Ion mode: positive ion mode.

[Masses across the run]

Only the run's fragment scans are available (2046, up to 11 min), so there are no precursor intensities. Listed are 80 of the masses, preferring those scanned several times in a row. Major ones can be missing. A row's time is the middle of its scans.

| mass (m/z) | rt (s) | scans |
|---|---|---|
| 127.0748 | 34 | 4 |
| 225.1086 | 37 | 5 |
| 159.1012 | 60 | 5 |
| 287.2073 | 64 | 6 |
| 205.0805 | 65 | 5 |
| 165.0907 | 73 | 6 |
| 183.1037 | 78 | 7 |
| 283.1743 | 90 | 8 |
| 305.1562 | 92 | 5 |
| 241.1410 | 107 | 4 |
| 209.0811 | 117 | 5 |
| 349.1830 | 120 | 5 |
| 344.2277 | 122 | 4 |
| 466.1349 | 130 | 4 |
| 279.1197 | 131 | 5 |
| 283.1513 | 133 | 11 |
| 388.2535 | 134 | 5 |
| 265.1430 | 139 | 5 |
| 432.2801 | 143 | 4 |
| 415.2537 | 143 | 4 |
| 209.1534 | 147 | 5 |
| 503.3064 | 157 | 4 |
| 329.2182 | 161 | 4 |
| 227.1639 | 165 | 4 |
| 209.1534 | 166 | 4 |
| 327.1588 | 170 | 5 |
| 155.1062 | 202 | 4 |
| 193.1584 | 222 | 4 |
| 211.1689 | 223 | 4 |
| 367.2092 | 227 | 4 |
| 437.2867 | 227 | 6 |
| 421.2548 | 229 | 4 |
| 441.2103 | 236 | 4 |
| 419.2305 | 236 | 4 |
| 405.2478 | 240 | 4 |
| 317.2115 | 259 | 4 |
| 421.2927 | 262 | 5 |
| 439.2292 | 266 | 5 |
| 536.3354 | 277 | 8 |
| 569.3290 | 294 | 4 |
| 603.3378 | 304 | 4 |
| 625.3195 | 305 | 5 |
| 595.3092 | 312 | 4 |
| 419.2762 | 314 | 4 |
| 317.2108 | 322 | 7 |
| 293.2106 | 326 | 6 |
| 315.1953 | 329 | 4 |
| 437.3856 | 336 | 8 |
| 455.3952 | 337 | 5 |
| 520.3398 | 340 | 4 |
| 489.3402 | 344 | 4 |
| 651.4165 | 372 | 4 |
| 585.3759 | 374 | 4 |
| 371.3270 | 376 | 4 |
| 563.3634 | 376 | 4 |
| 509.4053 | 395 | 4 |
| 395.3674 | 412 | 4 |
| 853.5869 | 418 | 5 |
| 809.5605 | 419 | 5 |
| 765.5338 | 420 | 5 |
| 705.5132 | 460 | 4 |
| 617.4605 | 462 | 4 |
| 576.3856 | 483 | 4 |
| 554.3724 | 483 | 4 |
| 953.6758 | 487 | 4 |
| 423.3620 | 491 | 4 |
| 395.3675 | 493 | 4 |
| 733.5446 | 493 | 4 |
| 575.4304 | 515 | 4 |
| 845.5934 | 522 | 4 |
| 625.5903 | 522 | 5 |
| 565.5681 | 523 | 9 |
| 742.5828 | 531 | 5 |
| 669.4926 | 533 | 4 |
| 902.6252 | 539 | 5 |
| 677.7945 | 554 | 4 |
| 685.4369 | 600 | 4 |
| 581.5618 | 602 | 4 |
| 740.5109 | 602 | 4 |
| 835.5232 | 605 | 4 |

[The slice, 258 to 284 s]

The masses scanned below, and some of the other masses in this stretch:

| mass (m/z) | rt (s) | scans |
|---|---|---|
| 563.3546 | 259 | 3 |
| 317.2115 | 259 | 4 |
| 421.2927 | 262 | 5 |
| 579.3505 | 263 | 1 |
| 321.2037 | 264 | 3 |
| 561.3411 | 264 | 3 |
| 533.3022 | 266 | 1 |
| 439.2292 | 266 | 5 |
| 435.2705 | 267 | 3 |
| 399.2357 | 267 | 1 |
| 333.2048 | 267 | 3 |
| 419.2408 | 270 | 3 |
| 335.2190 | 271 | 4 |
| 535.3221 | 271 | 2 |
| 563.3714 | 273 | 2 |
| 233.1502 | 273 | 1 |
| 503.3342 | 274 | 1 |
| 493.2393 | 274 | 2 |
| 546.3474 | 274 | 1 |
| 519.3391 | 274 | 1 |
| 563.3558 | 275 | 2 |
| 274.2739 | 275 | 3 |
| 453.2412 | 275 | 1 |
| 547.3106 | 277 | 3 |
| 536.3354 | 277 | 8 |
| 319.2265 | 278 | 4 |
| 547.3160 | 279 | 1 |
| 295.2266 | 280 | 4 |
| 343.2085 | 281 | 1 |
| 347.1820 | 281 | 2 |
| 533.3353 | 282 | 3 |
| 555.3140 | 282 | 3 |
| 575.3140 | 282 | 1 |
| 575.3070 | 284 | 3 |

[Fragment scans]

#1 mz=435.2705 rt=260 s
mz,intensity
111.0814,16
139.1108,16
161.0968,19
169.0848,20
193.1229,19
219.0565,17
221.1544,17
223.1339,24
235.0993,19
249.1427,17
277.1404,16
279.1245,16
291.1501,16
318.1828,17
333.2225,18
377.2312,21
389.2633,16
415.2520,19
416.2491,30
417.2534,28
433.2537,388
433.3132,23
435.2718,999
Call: Tentative composition C23H40NaO6+. A better scan would help confirm this.

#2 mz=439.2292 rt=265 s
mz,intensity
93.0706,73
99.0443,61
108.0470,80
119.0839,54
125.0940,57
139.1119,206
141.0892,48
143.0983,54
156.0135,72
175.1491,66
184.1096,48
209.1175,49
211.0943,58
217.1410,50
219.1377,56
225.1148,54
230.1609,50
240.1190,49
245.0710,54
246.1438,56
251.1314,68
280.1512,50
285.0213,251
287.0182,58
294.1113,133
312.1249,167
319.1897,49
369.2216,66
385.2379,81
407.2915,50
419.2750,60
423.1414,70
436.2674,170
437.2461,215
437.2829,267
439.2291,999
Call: By mass alone: 139.1119 C9H15O+, 99.0443 C5H7O2+. No formula scored well. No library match.

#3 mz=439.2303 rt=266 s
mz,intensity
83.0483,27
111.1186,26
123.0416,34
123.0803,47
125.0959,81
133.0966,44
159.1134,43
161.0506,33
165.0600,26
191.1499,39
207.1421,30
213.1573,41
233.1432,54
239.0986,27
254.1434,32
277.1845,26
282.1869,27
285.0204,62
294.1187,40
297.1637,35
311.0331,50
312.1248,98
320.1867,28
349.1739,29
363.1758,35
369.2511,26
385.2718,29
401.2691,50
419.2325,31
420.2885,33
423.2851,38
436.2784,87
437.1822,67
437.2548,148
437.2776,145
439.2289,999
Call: By mass alone: 133.0966 C5H13N2O2+, 125.0959 C8H13O+, 123.0803 C8H11O+. No formula scored well. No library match.

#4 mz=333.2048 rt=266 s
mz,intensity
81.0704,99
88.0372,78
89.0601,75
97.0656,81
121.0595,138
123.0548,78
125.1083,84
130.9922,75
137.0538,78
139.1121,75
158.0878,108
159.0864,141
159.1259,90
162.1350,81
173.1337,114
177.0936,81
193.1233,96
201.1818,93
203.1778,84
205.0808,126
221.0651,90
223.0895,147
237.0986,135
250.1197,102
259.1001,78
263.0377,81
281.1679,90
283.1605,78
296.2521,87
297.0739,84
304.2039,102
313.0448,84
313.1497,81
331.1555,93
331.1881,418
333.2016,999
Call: By mass alone: 139.1121 C9H15O+, 89.0601 C4H9O2+, 81.0704 C6H9+. Often a marker: 89.0601 (polyethylene glycol unit); isomers are possible. No formula scored well. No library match.

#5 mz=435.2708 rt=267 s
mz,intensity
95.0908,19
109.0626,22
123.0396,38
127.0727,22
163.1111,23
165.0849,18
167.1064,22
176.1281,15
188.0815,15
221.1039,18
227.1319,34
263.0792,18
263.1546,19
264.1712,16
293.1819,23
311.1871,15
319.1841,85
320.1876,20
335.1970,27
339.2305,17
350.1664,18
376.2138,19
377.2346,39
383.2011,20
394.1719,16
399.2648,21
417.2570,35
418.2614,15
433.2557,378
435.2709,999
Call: Tentative composition C23H40NaO6+. A better scan would help confirm this.

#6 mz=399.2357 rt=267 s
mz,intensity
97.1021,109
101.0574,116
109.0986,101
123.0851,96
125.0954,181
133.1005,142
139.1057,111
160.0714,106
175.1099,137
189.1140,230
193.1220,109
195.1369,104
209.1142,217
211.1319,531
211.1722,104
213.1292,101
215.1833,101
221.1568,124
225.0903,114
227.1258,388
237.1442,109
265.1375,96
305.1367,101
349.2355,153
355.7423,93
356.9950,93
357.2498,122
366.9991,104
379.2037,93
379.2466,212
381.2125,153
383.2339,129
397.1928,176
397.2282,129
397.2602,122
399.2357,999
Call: Tentative composition C21H35O7+. A better scan would help confirm this.

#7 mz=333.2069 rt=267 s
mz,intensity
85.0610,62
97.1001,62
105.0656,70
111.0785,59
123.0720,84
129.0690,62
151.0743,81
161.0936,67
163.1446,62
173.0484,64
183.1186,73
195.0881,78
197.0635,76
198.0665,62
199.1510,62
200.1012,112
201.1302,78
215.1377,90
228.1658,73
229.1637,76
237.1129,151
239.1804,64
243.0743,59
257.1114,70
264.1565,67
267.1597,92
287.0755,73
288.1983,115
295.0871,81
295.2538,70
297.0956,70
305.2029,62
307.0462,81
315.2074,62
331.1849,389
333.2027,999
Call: By mass alone: 129.0690 C10H9+, 105.0656 C3H9N2O2+. No formula scored well. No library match.

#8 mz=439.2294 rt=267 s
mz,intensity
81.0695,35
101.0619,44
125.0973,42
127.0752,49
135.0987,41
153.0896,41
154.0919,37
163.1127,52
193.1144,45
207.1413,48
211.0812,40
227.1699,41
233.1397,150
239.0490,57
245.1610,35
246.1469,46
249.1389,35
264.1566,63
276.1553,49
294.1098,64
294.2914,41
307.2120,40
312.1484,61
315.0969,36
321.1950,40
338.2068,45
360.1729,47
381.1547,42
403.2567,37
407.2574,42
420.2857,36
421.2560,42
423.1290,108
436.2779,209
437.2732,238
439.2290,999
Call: By mass alone: 127.0752 C7H11O2+, 81.0695 C6H9+. No formula scored well. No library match.

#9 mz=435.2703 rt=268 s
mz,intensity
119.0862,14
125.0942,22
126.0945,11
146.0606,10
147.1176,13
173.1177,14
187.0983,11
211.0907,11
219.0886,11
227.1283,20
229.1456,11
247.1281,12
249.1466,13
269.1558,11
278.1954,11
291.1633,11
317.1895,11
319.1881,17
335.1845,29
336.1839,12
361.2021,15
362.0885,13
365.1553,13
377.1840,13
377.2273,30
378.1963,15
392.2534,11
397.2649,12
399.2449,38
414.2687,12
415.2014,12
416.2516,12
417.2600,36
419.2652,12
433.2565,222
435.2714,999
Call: Tentative composition C23H40NaO6+. A better scan would help confirm this.

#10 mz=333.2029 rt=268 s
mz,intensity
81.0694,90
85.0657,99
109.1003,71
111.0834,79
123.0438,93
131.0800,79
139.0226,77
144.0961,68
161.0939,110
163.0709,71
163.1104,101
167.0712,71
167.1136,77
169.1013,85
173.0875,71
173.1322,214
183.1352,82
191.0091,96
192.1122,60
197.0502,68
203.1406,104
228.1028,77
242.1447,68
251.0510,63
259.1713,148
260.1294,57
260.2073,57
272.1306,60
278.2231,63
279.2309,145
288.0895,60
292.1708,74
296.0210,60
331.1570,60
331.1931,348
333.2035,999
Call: By mass alone: 123.0438 C7H7O2+, 109.1003 C8H13+, 81.0694 C6H9+. No formula scored well. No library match.

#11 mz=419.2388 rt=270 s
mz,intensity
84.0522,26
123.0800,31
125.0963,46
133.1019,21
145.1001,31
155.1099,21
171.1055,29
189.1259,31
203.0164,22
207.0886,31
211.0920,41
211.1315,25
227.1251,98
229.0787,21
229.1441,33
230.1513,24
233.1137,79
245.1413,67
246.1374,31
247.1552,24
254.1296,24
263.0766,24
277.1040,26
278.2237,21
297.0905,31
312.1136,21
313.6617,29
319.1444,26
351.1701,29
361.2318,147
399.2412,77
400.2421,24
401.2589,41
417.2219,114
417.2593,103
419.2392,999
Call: By mass alone: 125.0963 C8H13O+, 123.0800 C8H11O+. No formula scored well. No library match.

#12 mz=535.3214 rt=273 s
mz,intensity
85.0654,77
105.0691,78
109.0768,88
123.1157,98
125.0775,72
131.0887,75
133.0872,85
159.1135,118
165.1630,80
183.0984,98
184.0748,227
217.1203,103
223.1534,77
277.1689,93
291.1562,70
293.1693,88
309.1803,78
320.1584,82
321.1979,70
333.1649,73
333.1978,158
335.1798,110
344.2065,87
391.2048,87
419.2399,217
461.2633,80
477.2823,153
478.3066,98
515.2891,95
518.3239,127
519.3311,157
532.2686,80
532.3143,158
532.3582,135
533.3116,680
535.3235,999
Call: By mass alone: 165.1630 C12H21+, 105.0691 C8H9+, 85.0654 C5H9O+. No formula scored well. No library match.

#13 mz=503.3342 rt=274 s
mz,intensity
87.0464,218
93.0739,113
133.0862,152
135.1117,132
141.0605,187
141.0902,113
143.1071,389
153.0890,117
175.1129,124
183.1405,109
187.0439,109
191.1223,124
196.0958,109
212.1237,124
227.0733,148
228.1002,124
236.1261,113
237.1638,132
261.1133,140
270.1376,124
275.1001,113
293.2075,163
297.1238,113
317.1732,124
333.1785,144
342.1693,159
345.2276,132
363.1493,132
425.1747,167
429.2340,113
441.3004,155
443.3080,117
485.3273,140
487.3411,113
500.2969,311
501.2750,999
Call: By mass alone: 143.1071 C8H15O2+, 133.0862 C6H13O3+. Often a marker: 133.0862 (polyethylene glycol unit); isomers are possible. No formula scored well. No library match.

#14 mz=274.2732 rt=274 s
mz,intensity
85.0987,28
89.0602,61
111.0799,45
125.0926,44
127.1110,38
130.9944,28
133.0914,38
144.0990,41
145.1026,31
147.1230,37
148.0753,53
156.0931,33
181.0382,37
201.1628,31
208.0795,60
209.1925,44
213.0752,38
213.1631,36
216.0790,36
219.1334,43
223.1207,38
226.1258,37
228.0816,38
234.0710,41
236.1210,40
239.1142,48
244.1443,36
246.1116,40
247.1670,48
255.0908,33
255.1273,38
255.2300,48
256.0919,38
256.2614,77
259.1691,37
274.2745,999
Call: Tentative composition C16H36NO2+. A better scan would help confirm this.

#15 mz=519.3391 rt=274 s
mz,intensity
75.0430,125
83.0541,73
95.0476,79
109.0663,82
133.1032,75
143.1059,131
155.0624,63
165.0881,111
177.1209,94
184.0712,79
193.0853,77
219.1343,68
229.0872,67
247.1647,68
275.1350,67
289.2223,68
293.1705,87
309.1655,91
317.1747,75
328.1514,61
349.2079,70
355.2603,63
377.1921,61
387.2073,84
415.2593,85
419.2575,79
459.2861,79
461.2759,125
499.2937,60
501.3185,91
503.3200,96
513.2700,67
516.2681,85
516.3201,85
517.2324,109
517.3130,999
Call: No formula scored well. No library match.

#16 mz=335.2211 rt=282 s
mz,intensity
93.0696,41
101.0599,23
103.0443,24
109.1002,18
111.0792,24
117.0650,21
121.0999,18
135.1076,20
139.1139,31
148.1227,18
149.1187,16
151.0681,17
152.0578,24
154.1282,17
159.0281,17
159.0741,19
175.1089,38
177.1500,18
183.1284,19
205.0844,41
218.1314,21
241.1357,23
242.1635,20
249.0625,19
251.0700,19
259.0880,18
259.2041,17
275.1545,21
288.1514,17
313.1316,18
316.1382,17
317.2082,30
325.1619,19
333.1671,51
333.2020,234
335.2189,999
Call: By mass alone: 117.0650 C4H9N2O2+, 101.0599 C5H9O2+, 93.0696 C7H9+. No formula scored well. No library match.

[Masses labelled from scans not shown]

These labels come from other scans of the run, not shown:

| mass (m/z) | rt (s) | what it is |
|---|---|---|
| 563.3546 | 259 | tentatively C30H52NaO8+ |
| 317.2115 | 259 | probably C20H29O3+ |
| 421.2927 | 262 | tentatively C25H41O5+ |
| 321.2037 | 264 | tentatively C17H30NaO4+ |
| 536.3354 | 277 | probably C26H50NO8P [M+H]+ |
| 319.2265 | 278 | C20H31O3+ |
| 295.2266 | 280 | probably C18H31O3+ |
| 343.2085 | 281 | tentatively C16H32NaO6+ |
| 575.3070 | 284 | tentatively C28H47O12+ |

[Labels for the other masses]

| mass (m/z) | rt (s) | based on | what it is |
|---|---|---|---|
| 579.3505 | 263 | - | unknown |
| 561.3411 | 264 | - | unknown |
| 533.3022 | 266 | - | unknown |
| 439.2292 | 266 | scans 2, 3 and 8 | unknown |
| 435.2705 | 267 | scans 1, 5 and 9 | tentatively C23H40NaO6+ |
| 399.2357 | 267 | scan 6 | tentatively C21H35O7+ |
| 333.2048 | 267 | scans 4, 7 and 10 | unknown |
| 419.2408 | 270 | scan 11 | unknown |
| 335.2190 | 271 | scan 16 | unknown |
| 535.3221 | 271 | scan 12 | unknown |
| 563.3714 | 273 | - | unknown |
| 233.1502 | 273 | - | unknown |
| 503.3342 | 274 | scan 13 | unknown |
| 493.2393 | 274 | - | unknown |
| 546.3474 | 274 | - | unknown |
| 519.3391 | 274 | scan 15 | unknown |
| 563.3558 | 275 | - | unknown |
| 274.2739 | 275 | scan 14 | tentatively C16H36NO2+ |
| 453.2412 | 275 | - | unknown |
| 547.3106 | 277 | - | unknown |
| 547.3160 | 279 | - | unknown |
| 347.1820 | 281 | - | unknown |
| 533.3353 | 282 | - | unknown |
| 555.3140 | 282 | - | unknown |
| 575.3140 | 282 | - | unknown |